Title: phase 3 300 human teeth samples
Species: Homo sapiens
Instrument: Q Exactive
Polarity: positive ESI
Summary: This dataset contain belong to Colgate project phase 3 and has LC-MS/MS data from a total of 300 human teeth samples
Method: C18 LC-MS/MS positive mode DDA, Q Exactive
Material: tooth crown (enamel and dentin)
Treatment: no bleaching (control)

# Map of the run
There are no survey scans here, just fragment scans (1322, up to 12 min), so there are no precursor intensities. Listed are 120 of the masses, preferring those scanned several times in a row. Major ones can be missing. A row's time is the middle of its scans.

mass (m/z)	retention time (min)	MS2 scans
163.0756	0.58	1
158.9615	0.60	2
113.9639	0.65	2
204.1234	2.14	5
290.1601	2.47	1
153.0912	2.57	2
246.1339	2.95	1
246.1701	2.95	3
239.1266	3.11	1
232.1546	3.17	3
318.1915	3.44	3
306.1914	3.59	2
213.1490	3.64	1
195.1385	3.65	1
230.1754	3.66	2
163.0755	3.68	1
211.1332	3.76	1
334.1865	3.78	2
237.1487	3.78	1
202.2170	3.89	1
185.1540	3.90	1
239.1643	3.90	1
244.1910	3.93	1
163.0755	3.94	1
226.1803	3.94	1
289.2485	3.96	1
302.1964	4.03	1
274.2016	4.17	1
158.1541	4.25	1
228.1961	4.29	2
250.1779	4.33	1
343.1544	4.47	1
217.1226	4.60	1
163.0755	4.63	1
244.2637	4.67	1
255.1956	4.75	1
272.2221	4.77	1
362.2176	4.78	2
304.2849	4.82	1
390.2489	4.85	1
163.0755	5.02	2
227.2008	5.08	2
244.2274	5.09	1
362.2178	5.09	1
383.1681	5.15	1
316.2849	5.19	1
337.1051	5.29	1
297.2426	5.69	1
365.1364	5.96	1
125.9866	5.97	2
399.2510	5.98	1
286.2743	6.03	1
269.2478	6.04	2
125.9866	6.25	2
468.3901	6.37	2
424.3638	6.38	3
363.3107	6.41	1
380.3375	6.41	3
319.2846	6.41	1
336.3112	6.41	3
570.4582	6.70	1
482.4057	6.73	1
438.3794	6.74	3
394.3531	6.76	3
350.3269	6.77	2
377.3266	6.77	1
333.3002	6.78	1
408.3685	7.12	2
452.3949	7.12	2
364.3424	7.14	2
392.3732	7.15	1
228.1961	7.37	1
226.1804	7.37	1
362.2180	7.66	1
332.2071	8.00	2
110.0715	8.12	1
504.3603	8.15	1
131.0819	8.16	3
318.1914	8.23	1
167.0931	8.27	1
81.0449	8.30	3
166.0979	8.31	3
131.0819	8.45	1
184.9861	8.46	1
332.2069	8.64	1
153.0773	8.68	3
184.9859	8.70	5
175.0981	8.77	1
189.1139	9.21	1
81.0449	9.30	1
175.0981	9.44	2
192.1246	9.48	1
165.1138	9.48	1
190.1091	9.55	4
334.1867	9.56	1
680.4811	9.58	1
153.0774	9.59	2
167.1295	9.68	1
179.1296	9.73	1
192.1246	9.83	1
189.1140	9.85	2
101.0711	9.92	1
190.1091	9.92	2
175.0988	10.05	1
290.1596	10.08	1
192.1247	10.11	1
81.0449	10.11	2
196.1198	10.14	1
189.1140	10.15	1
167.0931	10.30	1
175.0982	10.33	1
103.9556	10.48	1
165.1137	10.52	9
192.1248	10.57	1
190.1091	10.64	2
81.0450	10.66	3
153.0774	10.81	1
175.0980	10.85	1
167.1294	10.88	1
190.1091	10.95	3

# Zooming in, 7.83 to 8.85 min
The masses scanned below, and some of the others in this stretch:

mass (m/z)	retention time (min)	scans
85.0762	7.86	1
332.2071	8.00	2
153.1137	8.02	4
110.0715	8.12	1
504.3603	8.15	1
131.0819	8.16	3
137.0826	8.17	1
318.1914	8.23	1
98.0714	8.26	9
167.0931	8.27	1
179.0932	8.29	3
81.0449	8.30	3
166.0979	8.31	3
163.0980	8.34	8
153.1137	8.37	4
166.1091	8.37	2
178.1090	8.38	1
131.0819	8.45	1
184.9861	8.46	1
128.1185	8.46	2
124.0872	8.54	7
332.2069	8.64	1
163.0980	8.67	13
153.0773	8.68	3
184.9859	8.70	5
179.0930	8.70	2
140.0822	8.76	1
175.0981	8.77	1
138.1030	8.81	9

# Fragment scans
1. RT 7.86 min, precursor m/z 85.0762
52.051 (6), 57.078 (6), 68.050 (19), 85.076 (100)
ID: Ion C4H9N2+, likely [M+H]+ of C4H8N2; structure open.
Candidates for C4H8N2 [M+H]+, with the chance of each:
  cyclobut-2-ene-1,1-diamine, NC1(N)C=CC1 0.04
  4-aminobutanenitrile, N#CCCCN 0.04
  2-(azirin-1-yl)ethanamine, NCCN1C=C1 (in silico) 0.03
  something else 0.89
Annotated peaks:
  68.050 C4H6N+ (NH3 lost)
  85.076 C4H9N2+ (precursor)

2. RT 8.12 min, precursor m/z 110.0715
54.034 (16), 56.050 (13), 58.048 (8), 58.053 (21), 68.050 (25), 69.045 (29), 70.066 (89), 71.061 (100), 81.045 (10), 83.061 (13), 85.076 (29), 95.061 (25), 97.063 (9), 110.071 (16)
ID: Composition C5H8N3+; not identified further.
Annotated peaks:
  54.034 C3H4N+ (C2H4N2 lost)
  56.050 C3H6N+ (C2H2N2 lost)
  68.050 C4H6N+ (CH2N2 lost)
  69.045 C3H5N2+ (C2H3N lost)
  70.066 C4H8N+ (CN2 lost)
  71.061 C3H7N2+ (C2HN lost)
  81.045 C4H5N2+ (CH3N lost)
  83.061 C4H7N2+ (HCN lost)
  110.071 C5H8N3+ (precursor)

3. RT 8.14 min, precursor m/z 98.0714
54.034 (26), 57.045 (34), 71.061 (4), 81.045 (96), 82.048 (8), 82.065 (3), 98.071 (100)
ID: Composition C4H8N3+; not identified further.
Annotated peaks:
  54.034 C3H4N+ (CH4N2 lost)
  57.045 C2H5N2+ (C2H3N lost)
  81.045 C4H5N2+ (NH3 lost)
  98.071 C4H8N3+ (precursor)

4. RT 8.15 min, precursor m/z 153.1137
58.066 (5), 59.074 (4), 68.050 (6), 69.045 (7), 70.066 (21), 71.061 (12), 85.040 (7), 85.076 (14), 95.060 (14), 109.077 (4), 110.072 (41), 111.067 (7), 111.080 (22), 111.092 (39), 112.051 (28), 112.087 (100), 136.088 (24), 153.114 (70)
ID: Composition C7H13N4+; not identified further.
Annotated peaks:
  58.066 C3H8N+ (C4H5N3 lost)
  68.050 C4H6N+ (C3H7N3 lost)
  69.045 C3H5N2+ (C4H8N2 lost)
  70.066 C4H8N+ (C3H5N3 lost)
  71.061 C3H7N2+ (C4H6N2 lost)
  85.076 C4H9N2+ (C3H4N2 lost)
  95.060 C5H7N2+ (C2H6N2 lost)
  109.077 C6H9N2+ (CH4N2 lost)
  110.072 C5H8N3+ (C2H5N lost)
  111.067 C4H7N4+ (C3H6 lost)
  111.092 C6H11N2+ (CH2N2 lost)
  112.087 C5H10N3+ (C2H3N lost)
  136.088 C7H10N3+ (NH3 lost)
  153.114 C7H13N4+ (precursor)

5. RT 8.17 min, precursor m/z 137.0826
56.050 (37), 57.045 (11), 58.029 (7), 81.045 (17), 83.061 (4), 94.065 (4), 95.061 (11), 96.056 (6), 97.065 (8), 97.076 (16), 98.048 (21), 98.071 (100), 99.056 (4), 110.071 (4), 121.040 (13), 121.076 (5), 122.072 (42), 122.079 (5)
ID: Composition C6H9N4+; not identified further.
Annotated peaks:
  56.050 C3H6N+ (C3H3N3 lost)
  57.045 C2H5N2+ (C4H4N2 lost)
  81.045 C4H5N2+ (C2H4N2 lost)
  95.061 C5H7N2+ (CH2N2 lost)
  96.056 C4H6N3+ (C2H3N lost)
  97.076 C5H9N2+ (CN2 lost)
  98.071 C4H8N3+ (C2HN lost)
  110.071 C5H8N3+ (HCN lost)

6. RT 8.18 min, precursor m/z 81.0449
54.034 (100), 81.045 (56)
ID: Composition C4H5N2+; not identified further. May be an in-source fragment.
Annotated peaks:
  54.034 C3H4N+ (HCN lost)
  81.045 C4H5N2+ (precursor)

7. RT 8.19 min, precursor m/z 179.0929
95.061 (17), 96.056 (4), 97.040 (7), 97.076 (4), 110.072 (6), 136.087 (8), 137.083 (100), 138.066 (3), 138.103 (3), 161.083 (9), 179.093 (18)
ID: Ion C8H11N4O+, likely [M+H]+ of C8H10N4O; structure open.
Candidates for C8H10N4O [M+H]+, with the chance of each:
  N-[(Z)-1-pyrazin-2-ylethylideneamino]acetamide, CC(=O)NN=C(C)c1cnccn1 0.11
  something else 0.89
Annotated peaks:
  95.061 C5H7N2+ (C3H4N2O lost)
  97.040 C4H5N2O+ (C4H6N2 lost)
  110.072 C5H8N3+ (C3H3NO lost)
  136.087 C7H10N3+ (HNCO lost)
  137.083 C6H9N4+ (C2H2O lost)
  161.083 C8H9N4+ (H2O lost)
  179.093 C8H11N4O+ (precursor)

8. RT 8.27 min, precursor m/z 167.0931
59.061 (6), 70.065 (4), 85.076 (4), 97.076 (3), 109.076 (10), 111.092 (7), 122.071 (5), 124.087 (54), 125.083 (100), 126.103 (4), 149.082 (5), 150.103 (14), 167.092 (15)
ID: Ion C7H11N4O+, likely [M+H]+ of C7H10N4O; structure open. Likely class: Organonitrogen compounds.
Candidates for C7H10N4O [M+H]+, with the chance of each:
  CC(=O)Nc1nc(C)nc(C)n1 (in silico) 0.06
  CC(=O)Nc1nnc(C)c(C)n1 (in silico) 0.05
  N-[6-(methylamino)pyrimidin-4-yl]acetamide, CNc1cc(NC(C)=O)ncn1 0.04
  something else 0.85
Annotated peaks:
  59.061 C2H7N2+
  70.065 C4H8N+ (C3H3N3O lost)
  109.076 C6H9N2+ (CH2N2O lost)
  111.092 C6H11N2+ (CN2O lost)
  122.071 C6H8N3+ (CH3NO lost)
  124.087 C6H10N3+ (HNCO lost)
  125.083 C5H9N4+ (C2H2O lost)
  149.082 C7H9N4+ (H2O lost)
  167.092 C7H11N4O+ (precursor)

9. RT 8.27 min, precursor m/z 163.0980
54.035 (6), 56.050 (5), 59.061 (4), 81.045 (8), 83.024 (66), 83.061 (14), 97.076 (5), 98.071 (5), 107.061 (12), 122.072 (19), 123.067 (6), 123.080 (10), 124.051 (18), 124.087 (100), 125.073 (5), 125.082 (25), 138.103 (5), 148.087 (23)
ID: Composition C8H11N4+; not identified further.
Annotated peaks:
  54.035 C3H4N+
  56.050 C3H6N+
  59.061 C2H7N2+
  81.045 C4H5N2+ (C4H6N2 lost)
  83.061 C4H7N2+ (C4H4N2 lost)
  97.076 C5H9N2+ (C3H2N2 lost)
  98.071 C4H8N3+ (C4H3N lost)
  107.061 C6H7N2+ (C2H4N2 lost)
  122.072 C6H8N3+ (C2H3N lost)
  123.067 C5H7N4+ (C3H4 lost)
  124.087 C6H10N3+ (C2HN lost)
  125.082 C5H9N4+ (C3H2 lost)

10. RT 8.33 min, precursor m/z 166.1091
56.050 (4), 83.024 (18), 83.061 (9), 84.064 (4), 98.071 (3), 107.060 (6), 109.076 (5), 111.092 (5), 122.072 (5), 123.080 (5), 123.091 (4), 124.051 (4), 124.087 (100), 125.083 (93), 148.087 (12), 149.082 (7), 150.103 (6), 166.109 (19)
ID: Composition C7H12N5+; not identified further.
Annotated peaks:
  83.061 C4H7N2+ (C3H5N3 lost)
  107.060 C6H7N2+ (CH5N3 lost)
  109.076 C6H9N2+ (CH3N3 lost)
  111.092 C6H11N2+ (CHN3 lost)
  122.072 C6H8N3+ (CH4N2 lost)
  124.087 C6H10N3+ (CH2N2 lost)
  125.083 C5H9N4+ (C2H3N lost)
  149.082 C7H9N4+ (NH3 lost)
  166.109 C7H12N5+ (precursor)

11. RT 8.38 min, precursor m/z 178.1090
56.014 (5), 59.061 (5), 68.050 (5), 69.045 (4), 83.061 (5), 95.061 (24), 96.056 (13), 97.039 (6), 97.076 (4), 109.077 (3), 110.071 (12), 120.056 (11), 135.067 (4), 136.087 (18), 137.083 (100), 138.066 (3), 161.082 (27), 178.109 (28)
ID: Composition C8H12N5+; not identified further.
Annotated peaks:
  59.061 C2H7N2+
  68.050 C4H6N+
  83.061 C4H7N2+ (C4H5N3 lost)
  95.061 C5H7N2+ (C3H5N3 lost)
  96.056 C4H6N3+ (C4H6N2 lost)
  110.071 C5H8N3+ (C3H4N2 lost)
  120.056 C6H6N3+ (C2H6N2 lost)
  136.087 C7H10N3+ (CH2N2 lost)
  137.083 C6H9N4+ (C2H3N lost)
  161.082 C8H9N4+ (NH3 lost)
  178.109 C8H12N5+ (precursor)

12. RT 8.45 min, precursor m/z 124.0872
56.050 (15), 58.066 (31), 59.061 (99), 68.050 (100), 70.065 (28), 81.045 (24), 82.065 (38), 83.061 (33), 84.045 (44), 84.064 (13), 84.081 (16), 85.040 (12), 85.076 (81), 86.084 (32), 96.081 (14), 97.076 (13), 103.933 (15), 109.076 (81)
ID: Composition C6H10N3+; not identified further.
Annotated peaks:
  56.050 C3H6N+ (C3H4N2 lost)
  58.066 C3H8N+ (C3H2N2 lost)
  59.061 C2H7N2+ (C4H3N lost)
  68.050 C4H6N+ (C2H4N2 lost)
  70.065 C4H8N+ (C2H2N2 lost)
  81.045 C4H5N2+ (C2H5N lost)
  82.065 C5H8N+ (CH2N2 lost)
  83.061 C4H7N2+ (C2H3N lost)
  84.081 C5H10N+ (CN2 lost)
  85.076 C4H9N2+ (C2HN lost)
  97.076 C5H9N2+ (HCN lost)

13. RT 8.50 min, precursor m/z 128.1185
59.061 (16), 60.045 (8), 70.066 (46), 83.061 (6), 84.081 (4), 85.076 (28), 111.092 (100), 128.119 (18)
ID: Composition C6H14N3+; not identified further.
Candidates for C6H13N3 [M+H]+, with the chance of each:
  2-(2-methyl-4,5-dihydroimidazol-1-yl)ethanamine, CC1=NCCN1CCN 0.10
  something else 0.90
Annotated peaks:
  59.061 C2H7N2+ (C4H7N lost)
  70.066 C4H8N+ (C2H6N2 lost)
  83.061 C4H7N2+ (C2H7N lost)
  84.081 C5H10N+ (CH4N2 lost)
  85.076 C4H9N2+ (C2H5N lost)
  111.092 C6H11N2+ (NH3 lost)
  128.119 C6H14N3+ (precursor)

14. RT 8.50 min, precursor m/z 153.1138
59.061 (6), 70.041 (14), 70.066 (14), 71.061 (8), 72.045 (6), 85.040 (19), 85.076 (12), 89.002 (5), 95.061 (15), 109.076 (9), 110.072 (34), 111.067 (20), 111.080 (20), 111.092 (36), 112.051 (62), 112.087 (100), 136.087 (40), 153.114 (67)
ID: Composition C7H13N4+; not identified further.
Annotated peaks:
  59.061 C2H7N2+ (C5H6N2 lost)
  70.066 C4H8N+ (C3H5N3 lost)
  71.061 C3H7N2+ (C4H6N2 lost)
  85.076 C4H9N2+ (C3H4N2 lost)
  95.061 C5H7N2+ (C2H6N2 lost)
  109.076 C6H9N2+ (CH4N2 lost)
  110.072 C5H8N3+ (C2H5N lost)
  111.067 C4H7N4+ (C3H6 lost)
  111.092 C6H11N2+ (CH2N2 lost)
  112.087 C5H10N3+ (C2H3N lost)
  136.087 C7H10N3+ (NH3 lost)
  153.114 C7H13N4+ (precursor)

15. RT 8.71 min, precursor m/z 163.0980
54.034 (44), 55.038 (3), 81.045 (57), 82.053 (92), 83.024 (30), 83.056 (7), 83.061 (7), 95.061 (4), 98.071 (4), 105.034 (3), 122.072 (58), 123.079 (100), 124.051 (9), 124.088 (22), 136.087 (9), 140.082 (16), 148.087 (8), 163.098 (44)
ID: Composition C8H11N4+; not identified further.
Annotated peaks:
  54.034 C3H4N+
  81.045 C4H5N2+ (C4H6N2 lost)
  83.061 C4H7N2+ (C4H4N2 lost)
  95.061 C5H7N2+ (C3H4N2 lost)
  98.071 C4H8N3+ (C4H3N lost)
  122.072 C6H8N3+ (C2H3N lost)
  123.079 C6H9N3+•
  136.087 C7H10N3+ (HCN lost)
  163.098 C8H11N4+ (precursor)

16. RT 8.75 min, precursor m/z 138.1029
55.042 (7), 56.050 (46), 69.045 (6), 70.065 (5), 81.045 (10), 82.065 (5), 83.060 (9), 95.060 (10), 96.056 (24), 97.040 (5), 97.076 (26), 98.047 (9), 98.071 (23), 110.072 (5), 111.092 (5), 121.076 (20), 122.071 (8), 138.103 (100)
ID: Composition C7H12N3+; not identified further.
Annotated peaks:
  56.050 C3H6N+ (C4H6N2 lost)
  69.045 C3H5N2+ (C4H7N lost)
  70.065 C4H8N+ (C3H4N2 lost)
  81.045 C4H5N2+ (C3H7N lost)
  82.065 C5H8N+ (C2H4N2 lost)
  83.060 C4H7N2+ (C3H5N lost)
  95.060 C5H7N2+ (C2H5N lost)
  96.056 C4H6N3+ (C3H6 lost)
  97.076 C5H9N2+ (C2H3N lost)
  98.071 C4H8N3+ (C3H4 lost)
  110.072 C5H8N3+ (C2H4 lost)
  111.092 C6H11N2+ (HCN lost)
  121.076 C7H9N2+ (NH3 lost)
  122.071 C6H8N3+ (CH4 lost)
  138.103 C7H12N3+ (precursor)

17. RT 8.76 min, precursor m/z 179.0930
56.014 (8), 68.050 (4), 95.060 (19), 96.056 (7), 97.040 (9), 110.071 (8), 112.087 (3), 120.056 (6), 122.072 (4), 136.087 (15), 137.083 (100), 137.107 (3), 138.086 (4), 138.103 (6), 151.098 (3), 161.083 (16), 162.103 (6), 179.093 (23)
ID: Composition C8H11N4O+; not identified further.
Annotated peaks:
  56.014 C2H2NO+
  68.050 C4H6N+
  95.060 C5H7N2+ (C3H4N2O lost)
  96.056 C4H6N3+ (C4H5NO lost)
  97.040 C4H5N2O+ (C4H6N2 lost)
  110.071 C5H8N3+ (C3H3NO lost)
  120.056 C6H6N3+ (C2H5NO lost)
  136.087 C7H10N3+ (HNCO lost)
  137.083 C6H9N4+ (C2H2O lost)
  161.083 C8H9N4+ (H2O lost)
  179.093 C8H11N4O+ (precursor)

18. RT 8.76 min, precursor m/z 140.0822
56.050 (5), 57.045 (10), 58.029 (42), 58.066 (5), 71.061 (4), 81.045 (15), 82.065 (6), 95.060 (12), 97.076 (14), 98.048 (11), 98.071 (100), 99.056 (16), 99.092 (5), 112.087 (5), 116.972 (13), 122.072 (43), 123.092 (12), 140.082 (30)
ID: Composition C6H10N3O+; not identified further.
Annotated peaks:
  56.050 C3H6N+ (C3H4N2O lost)
  57.045 C2H5N2+ (C4H5NO lost)
  58.029 C2H4NO+ (C4H6N2 lost)
  58.066 C3H8N+ (C3H2N2O lost)
  71.061 C3H7N2+ (C3H3NO lost)
  81.045 C4H5N2+ (C2H5NO lost)
  82.065 C5H8N+ (CH2N2O lost)
  95.060 C5H7N2+ (CH3NO lost)
  97.076 C5H9N2+ (HNCO lost)
  98.071 C4H8N3+ (C2H2O lost)
  99.056 C4H7N2O+ (C2H3N lost)
  112.087 C5H10N3+ (CO lost)
  122.072 C6H8N3+ (H2O lost)
  140.082 C6H10N3O+ (precursor)

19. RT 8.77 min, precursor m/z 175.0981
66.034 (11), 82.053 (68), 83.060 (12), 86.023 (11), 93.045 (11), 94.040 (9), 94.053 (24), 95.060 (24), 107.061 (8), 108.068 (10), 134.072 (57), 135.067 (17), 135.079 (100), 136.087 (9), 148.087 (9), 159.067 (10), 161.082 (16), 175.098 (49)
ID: Composition C9H11N4+; not identified further.
Annotated peaks:
  66.034 C4H4N+
  83.060 C4H7N2+ (C5H4N2 lost)
  93.045 C5H5N2+ (C4H6N2 lost)
  94.040 C4H4N3+ (C5H7N lost)
  94.053 C5H6N2+•
  95.060 C5H7N2+ (C4H4N2 lost)
  107.061 C6H7N2+ (C3H4N2 lost)
  134.072 C7H8N3+ (C2H3N lost)
  135.067 C6H7N4+ (C3H4 lost)
  135.079 C7H9N3+•
  136.087 C7H10N3+ (C2HN lost)
  148.087 C8H10N3+ (HCN lost)
  159.067 C8H7N4+ (CH4 lost)
  161.082 C8H9N4+ (CH2 lost)
  175.098 C9H11N4+ (precursor)

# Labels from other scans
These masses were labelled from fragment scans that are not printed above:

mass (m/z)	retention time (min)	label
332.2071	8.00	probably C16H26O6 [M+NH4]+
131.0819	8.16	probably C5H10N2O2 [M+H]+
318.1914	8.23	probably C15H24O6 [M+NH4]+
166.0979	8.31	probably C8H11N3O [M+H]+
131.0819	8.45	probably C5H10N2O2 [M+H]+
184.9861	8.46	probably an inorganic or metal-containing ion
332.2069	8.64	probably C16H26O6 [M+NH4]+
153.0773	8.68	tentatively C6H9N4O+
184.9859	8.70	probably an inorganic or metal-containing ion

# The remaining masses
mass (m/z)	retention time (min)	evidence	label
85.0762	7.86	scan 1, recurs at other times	probably C4H8N2 [M+H]+ (perhaps background, or a peak's tail)
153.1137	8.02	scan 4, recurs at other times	C7H13N4+ (perhaps background, or a peak's tail)
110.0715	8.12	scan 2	C5H8N3+
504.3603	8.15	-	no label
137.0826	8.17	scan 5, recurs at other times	C6H9N4+ (perhaps background, or a peak's tail)
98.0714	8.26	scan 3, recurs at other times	C4H8N3+ (perhaps background, or a peak's tail)
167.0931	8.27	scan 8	probably C7H10N4O [M+H]+
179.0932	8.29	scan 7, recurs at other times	probably C8H10N4O [M+H]+ (perhaps background, or a peak's tail)
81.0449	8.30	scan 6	C4H5N2+
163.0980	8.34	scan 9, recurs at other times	C8H11N4+ (perhaps background, or a peak's tail)
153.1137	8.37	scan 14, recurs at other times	C7H13N4+ (perhaps background, or a peak's tail)
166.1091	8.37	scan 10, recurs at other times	C7H12N5+ (perhaps background, or a peak's tail)
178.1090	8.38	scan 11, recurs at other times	C8H12N5+ (perhaps background, or a peak's tail)
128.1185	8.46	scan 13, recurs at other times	C6H14N3+ (perhaps background, or a peak's tail)
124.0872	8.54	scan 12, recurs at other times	C6H10N3+ (perhaps background, or a peak's tail)
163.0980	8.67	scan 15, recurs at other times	C8H11N4+ (perhaps background, or a peak's tail)
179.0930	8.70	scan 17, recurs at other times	C8H11N4O+ (perhaps background, or a peak's tail)
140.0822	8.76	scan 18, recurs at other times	C6H10N3O+ (perhaps background, or a peak's tail)
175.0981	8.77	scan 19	C9H11N4+
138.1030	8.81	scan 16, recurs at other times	C7H12N3+ (perhaps background, or a peak's tail)